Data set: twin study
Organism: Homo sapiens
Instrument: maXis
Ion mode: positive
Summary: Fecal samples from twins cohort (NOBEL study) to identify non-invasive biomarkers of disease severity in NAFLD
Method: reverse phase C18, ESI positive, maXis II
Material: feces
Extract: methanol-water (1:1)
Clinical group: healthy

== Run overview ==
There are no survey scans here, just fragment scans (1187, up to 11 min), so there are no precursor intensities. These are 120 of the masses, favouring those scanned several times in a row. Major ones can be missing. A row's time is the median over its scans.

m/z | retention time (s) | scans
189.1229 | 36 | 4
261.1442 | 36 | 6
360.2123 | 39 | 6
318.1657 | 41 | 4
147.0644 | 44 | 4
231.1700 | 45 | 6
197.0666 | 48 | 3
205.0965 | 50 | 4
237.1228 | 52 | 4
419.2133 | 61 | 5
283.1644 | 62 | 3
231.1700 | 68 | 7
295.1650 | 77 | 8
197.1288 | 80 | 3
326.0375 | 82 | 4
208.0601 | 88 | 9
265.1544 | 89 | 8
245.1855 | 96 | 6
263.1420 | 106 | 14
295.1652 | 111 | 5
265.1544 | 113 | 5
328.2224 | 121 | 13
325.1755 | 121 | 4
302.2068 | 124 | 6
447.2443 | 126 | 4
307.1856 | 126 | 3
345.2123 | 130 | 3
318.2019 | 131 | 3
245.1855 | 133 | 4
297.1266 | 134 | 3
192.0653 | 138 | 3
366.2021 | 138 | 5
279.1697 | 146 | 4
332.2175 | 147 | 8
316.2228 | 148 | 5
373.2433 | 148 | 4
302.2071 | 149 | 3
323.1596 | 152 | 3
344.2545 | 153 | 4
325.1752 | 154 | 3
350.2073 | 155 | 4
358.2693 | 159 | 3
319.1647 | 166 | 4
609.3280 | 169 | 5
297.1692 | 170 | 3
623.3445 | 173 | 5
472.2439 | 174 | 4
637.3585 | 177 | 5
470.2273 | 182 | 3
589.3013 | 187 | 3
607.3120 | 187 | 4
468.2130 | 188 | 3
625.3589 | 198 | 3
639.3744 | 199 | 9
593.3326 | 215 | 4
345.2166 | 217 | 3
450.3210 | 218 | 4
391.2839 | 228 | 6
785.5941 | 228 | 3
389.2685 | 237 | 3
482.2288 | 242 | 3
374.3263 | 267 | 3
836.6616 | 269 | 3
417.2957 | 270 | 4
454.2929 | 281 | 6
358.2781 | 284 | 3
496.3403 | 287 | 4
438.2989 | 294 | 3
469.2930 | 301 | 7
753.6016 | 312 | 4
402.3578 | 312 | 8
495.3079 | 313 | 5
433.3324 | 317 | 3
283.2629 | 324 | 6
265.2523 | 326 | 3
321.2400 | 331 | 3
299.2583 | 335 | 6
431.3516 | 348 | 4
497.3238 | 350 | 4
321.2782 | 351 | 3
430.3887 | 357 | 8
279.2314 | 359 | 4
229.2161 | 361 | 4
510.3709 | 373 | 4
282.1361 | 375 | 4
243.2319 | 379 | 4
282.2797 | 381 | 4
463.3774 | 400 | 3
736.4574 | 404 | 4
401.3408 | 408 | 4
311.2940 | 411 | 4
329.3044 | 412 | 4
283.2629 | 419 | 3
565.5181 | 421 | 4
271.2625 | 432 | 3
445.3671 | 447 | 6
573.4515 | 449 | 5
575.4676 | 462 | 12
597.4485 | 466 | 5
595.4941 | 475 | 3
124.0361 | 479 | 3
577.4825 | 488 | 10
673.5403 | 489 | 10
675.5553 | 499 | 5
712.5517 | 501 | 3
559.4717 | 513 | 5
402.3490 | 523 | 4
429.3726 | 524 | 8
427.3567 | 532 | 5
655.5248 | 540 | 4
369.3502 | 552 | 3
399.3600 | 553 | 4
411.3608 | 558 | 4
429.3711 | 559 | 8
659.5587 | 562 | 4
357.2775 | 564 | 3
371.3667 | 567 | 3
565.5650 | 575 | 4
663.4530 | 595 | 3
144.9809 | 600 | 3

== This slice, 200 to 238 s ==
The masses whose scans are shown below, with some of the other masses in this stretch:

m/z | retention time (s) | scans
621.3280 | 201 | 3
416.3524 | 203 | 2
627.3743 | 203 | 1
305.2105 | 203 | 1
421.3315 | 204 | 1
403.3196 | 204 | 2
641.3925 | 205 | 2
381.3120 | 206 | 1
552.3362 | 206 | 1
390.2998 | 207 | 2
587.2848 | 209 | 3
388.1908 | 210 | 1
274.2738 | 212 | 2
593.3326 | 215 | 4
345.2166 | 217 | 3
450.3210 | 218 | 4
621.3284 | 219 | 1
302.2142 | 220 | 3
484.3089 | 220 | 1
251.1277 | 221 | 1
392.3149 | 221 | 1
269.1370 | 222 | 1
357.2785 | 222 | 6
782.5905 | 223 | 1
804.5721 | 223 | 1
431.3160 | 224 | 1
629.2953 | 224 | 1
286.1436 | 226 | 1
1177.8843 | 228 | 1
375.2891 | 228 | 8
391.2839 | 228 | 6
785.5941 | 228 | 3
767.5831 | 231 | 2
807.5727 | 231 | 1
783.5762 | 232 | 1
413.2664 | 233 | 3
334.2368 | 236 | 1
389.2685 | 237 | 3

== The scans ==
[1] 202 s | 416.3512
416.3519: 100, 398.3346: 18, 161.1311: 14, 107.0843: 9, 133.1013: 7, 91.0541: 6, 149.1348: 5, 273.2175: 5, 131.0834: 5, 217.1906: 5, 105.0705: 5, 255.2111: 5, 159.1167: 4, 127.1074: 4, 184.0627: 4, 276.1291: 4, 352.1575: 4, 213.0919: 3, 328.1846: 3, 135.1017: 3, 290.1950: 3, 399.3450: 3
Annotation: Tentative composition C27H46NO2+.

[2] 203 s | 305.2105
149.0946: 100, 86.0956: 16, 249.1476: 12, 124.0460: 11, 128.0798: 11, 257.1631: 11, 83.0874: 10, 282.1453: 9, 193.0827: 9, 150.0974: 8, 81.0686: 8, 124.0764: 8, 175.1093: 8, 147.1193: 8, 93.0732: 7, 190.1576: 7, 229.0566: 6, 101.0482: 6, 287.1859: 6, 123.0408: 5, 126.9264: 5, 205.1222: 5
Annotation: Mass differences fit C4H8 to 249.1476. Low-mass fragments fit 86.0956 C5H12N+. Commonly read as 86.0956 (leucine or isoleucine immonium), though other structures fit.

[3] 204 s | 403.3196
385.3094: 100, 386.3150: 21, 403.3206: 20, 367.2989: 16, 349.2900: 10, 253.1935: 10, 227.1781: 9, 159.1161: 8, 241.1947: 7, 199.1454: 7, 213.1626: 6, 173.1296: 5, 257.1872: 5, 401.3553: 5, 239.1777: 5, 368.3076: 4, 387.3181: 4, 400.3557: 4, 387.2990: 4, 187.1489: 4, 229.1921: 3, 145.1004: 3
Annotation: Tentatively CC(CCC(O)CCO)C1CCC2C3C(O)CC4CC(O)CCC4(C)C3CC(O)C12C or a related isomer (C26H46O5, [M+H-2H2O]+). Class: Steroids and steroid derivatives.
Assigned peaks: 159.1161: C12H15+; 213.1626: C16H21+; 227.1781: C17H23+; 241.1947: C18H25+; 349.2900: C26H37+ (loss of 3 H2O); 367.2989: C26H39O+ (loss of 2 H2O); 385.3094: C26H41O2+ (loss of H2O); 403.3206: C26H43O3+ precursor

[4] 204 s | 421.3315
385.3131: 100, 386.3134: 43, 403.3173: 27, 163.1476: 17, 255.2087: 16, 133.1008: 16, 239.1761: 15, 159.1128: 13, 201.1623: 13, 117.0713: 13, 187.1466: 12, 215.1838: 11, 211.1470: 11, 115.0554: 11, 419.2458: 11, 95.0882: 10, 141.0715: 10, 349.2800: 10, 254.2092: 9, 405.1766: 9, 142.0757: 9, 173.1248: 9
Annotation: Composition C26H45O4+; not identified further.

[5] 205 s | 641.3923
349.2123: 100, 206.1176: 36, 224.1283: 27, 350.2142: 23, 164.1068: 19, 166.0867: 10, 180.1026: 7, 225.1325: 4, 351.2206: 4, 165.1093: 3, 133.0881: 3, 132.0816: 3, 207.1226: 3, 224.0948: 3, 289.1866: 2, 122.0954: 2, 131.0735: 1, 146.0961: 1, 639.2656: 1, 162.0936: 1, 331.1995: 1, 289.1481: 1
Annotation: Ion C35H53N4O7+, likely [M+H]+ of C35H52N4O7; structure open. Class: Tetrapyrroles and derivatives.
Assigned peaks: 164.1068: C10H14NO+; 166.0867: C9H12NO2+; 206.1176: C12H16NO2+; 224.1283: C12H18NO3+; 349.2123: C19H29N2O4+

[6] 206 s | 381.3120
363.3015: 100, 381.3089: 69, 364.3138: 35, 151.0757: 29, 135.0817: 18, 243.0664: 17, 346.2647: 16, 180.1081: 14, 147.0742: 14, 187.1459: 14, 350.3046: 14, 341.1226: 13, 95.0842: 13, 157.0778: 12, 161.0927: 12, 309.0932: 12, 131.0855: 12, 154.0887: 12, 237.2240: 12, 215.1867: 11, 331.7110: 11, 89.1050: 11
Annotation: Tentative composition C22H41N2O3+. This scan alone may not settle the call.

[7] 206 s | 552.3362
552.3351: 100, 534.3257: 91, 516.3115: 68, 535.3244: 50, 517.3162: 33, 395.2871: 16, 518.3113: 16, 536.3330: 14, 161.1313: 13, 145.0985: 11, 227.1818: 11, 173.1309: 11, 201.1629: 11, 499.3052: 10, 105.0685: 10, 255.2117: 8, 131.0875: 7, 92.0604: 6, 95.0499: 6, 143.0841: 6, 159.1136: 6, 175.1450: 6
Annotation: Tentative composition C30H50NO6S+.
Assigned peaks: 105.0685: C8H9+; 131.0875: C7H15S+; 143.0841: C11H11+; 161.1313: C12H17+; 173.1309: C13H17+; 201.1629: C15H21+; 227.1818: C14H27S+; 255.2117: C16H31S+; 499.3052: C27H47O6S+ (loss of C3H3N); 516.3115: C30H46NO4S+ (loss of 2 H2O); 534.3257: C30H48NO5S+ (loss of H2O); 552.3351: C30H50NO6S+ precursor

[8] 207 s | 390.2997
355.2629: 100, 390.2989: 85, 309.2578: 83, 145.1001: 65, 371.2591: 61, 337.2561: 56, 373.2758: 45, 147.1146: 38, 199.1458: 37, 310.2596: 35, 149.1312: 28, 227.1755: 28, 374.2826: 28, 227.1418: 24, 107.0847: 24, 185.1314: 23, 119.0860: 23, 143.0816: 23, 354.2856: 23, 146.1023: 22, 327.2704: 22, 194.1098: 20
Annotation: Composition C24H40NO3+; not identified further.

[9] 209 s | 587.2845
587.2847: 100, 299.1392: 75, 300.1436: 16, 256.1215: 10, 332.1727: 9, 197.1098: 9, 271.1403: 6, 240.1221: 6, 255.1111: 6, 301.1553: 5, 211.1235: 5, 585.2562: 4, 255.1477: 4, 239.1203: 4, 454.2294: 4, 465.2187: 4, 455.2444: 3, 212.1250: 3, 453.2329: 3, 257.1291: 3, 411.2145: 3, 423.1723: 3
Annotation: Tentative composition C33H39N4O6+. Class: Tetrapyrroles and derivatives.
Assigned peaks: 211.1235: C14H15N2+; 240.1221: C12H18NO4+; 255.1111: C15H15N2O2+; 255.1477: C16H19N2O+; 299.1392: C17H19N2O3+; 301.1553: C17H21N2O3+; 332.1727: C21H22N3O+; 454.2294: C25H32N3O5+; 465.2187: C30H29N2O3+; 587.2847: C33H39N4O6+ precursor
Ranked candidates for C33H38N4O6 [M+H]+: CC=C1C(=Cc2[nH]c(C=c3[nH]c(=CC4=NC(=O)C(CC)=C4C)c(C)c3CCC(=O)O)c(CCC(=O)O)c2C)N=C(O)C1C: 0.20; CCC1=C(C)C(C=c2[nH]c(=Cc3[nH]c(C=C4NC(=O)C(C)=C4CC)c(C)c3CCC(=O)O)c(CCC(=O)O)c2C)=NC1=O: 0.06; none of these: 0.74

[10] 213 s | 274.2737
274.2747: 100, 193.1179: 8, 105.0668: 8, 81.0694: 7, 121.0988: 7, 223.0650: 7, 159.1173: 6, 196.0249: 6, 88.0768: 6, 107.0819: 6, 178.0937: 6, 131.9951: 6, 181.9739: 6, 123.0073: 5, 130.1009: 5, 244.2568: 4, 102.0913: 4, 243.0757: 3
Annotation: Tentative composition C16H36NO2+.

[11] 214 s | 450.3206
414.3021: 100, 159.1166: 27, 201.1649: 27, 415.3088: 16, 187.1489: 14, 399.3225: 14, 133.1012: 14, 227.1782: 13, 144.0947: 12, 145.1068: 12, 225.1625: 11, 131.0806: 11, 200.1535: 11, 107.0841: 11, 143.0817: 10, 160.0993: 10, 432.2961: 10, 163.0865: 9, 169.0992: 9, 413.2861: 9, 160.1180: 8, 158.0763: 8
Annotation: Tentative composition C26H44NO5+. This scan alone may not settle the call.

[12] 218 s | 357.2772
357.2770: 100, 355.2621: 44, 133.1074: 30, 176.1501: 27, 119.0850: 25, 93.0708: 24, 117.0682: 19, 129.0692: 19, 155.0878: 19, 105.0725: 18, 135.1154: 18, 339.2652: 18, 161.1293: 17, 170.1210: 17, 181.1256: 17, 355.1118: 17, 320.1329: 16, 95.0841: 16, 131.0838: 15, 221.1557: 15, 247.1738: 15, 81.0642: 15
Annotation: Mass differences fit H2O to 339.2652. Low-mass fragments fit 129.0692 C10H9+, 119.0850 C9H11+.

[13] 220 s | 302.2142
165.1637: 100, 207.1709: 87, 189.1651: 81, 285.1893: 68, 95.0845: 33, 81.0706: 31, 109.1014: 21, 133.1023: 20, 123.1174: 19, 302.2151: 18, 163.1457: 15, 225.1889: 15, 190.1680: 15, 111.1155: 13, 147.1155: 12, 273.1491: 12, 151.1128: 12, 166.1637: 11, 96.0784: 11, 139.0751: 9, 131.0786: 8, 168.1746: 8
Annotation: Low-mass fragments fit 168.1746 C11H22N+, 165.1637 C12H21+, 123.1174 C9H15+, 111.1155 C8H15+, 109.1014 C8H13+, 95.0845 C7H11+, 81.0706 C6H9+.

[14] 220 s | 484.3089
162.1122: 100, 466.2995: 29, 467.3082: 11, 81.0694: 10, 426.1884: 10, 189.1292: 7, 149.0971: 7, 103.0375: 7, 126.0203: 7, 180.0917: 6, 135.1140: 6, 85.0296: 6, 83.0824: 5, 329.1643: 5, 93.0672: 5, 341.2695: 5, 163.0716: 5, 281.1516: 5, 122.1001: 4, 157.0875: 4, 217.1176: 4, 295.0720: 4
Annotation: Tentatively Taurolithocholic acid, CC(CCC(=O)NCCS(=O)(=O)O)C1CCC2C3CCC4CC(O)CCC4(C)C3CCC12C or a related isomer (C26H45NO5S, [M+H]+).
Assigned peaks: 81.0694: C6H9+; 162.1122: C7H16NO3+; 189.1292: C10H21OS+; 466.2995: C26H44NO4S+ (loss of H2O)
Ranked candidates for C26H45NO5S [M+H]+: Taurolithocholic acid, CC(CCC(=O)NCCS(=O)(=O)O)C1CCC2C3CCC4CC(O)CCC4(C)C3CCC12C: 0.08; CC(CCC(=O)NCCS(=O)(=O)O)C1CCC2C3C(O)CC4CCCCC4(C)C3CCC12C: 0.05; none of these: 0.87

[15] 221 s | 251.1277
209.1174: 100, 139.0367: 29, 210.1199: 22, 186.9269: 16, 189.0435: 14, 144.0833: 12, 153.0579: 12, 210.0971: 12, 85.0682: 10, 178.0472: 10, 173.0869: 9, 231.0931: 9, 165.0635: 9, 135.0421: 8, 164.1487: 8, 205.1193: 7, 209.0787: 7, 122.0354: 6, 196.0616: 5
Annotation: Composition C14H19O4+; not identified further. Some main peaks are unassigned, so the spectrum may be mixed.

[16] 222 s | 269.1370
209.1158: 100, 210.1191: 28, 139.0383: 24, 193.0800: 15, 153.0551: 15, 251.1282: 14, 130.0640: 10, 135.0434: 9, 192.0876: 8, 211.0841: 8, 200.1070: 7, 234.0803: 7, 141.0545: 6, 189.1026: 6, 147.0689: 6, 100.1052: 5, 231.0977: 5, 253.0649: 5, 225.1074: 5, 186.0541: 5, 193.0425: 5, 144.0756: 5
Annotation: Tentative composition C14H21O5+. Another ion of the same compound would help confirm this.
Assigned peaks: 135.0434: C8H7O2+; 139.0383: C7H7O3+; 141.0545: C7H9O3+; 153.0551: C8H9O3+; 209.1158: C12H17O3+ (loss of C2H4O2); 251.1282: C14H19O4+ (loss of H2O)

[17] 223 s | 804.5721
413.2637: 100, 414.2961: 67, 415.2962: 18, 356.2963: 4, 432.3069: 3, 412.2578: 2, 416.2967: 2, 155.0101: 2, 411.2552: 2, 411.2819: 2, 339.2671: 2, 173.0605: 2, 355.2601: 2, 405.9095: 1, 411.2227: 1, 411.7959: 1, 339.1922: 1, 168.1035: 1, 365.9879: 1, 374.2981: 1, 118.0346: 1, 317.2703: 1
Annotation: Ion C48H79NNaO7+, likely [M+Na]+ of C48H79NO7; structure open. Class: Steroids and steroid derivatives. Another ion of the same compound would help confirm this.
Assigned peaks: 413.2637: C24H38NaO4+; 414.2961: C24H41NNaO3+

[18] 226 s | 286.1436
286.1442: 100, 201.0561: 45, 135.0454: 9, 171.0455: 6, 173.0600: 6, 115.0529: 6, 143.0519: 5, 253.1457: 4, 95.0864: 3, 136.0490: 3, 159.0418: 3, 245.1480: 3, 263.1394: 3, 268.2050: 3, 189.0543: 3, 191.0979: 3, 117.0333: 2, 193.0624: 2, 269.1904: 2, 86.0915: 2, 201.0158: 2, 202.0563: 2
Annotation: Composition C17H20NO3+; not identified further.

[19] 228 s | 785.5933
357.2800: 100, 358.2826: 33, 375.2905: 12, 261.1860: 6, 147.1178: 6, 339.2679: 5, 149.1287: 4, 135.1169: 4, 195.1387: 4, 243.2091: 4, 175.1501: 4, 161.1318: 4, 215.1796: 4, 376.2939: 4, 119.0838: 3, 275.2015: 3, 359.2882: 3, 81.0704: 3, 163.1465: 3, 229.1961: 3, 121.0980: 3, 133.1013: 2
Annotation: Composition C48H81O8+; not identified further. This scan alone may not settle the call.

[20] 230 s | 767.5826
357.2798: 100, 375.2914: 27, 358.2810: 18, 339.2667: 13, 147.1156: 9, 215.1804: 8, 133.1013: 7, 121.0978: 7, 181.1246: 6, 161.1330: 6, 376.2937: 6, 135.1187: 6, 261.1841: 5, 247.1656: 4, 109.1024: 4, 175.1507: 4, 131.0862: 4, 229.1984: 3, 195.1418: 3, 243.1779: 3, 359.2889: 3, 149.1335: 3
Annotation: Composition C48H79O7+; not identified further. Class: Steroids and steroid derivatives. This scan alone may not settle the call.
Assigned peaks: 133.1013: C10H13+; 147.1156: C11H15+; 161.1330: C12H17+; 261.1841: C17H25O2+; 339.2667: C24H35O+; 357.2798: C24H37O2+

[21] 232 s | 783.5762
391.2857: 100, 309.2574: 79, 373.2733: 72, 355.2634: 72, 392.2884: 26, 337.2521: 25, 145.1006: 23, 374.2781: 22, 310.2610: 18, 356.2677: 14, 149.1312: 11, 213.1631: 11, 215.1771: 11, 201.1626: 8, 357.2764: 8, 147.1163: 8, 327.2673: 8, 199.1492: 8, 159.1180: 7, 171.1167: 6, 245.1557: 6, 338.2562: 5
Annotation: Tentative composition C48H79O8+. This scan alone may not settle the call.
Assigned peaks: 145.1006: C11H13+; 147.1163: C11H15+; 149.1312: C11H17+; 171.1167: C13H15+; 201.1626: C15H21+; 213.1631: C16H21+; 309.2574: C23H33+; 327.2673: C23H35O+; 337.2521: C24H33O+; 355.2634: C24H35O2+; 357.2764: C24H37O2+; 373.2733: C24H37O3+

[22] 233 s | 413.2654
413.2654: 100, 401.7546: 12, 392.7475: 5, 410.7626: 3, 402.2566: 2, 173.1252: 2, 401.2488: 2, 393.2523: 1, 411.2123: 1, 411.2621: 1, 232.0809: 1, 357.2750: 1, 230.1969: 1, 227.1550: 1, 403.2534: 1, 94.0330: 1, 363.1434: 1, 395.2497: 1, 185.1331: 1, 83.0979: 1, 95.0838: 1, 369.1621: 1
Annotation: Tentative composition C24H38NaO4+. This scan alone may not settle the call.

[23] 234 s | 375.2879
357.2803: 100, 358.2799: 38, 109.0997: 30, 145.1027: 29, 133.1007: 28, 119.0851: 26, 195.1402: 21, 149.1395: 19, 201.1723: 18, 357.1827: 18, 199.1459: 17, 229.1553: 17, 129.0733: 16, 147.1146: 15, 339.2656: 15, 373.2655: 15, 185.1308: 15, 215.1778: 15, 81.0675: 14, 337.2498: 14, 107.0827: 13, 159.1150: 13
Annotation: Composition C24H39O3+; not identified further. Some main peaks are unassigned, so the spectrum may be mixed.

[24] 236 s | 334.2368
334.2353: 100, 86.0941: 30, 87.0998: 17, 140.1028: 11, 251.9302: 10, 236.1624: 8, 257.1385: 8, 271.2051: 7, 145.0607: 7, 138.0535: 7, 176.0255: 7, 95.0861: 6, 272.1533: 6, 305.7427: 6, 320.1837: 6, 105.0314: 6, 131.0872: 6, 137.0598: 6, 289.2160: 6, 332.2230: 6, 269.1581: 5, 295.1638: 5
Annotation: Tentative composition C20H32NO3+. The call may need more than this one scan.

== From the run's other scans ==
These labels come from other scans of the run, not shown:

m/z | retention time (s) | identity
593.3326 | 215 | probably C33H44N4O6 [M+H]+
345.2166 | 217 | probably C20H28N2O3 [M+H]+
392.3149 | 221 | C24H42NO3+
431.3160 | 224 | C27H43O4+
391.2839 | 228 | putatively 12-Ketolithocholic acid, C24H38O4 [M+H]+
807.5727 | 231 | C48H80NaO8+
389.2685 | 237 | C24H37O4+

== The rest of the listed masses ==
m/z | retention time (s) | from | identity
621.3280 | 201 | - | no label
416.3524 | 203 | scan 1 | tentatively C27H46NO2+
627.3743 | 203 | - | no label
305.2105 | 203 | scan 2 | no label
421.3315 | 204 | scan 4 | probably C26H45O4+
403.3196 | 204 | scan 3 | tentatively CC(CCC(O)CCO)C1CCC2C3C(O)CC4CC(O)CCC4(C)C3CC(O)C12C or an isomer, C26H46O5 [M+H-2H2O]+
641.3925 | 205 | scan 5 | probably C35H52N4O7 [M+H]+
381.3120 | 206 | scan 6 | tentatively C22H41N2O3+
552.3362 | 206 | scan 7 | tentatively C30H50NO6S+
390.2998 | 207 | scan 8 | probably C24H40NO3+
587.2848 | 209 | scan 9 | tentatively C33H39N4O6+
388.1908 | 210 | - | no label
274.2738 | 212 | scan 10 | tentatively C16H36NO2+
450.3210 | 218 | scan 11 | tentatively C26H44NO5+
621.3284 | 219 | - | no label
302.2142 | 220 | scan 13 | no label
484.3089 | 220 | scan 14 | tentatively Taurolithocholic acid or an isomer, C26H45NO5S [M+H]+
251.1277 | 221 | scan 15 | probably C14H19O4+ (the spectrum may be mixed)
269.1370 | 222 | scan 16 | tentatively C14H21O5+
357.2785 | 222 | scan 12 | no label
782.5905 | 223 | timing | probably [M+H]+ of the molecule that gives 804.5721 (C48H79NO7)
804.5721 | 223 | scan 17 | probably C48H79NO7 [M+Na]+
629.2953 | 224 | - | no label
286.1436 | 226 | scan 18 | probably C17H20NO3+
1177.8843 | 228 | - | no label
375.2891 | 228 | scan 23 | probably C24H39O3+ (the spectrum may be mixed)
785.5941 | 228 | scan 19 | probably C48H81O8+
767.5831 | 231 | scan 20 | probably C48H79O7+
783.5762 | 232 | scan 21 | tentatively C48H79O8+
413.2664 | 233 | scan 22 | tentatively C24H38NaO4+
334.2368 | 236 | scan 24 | tentatively C20H32NO3+

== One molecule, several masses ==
- At 223 s, 2 masses probably come from one molecule, C48H79NO7: 804.5721 [M+Na]+ and 782.5905 [M+H]+.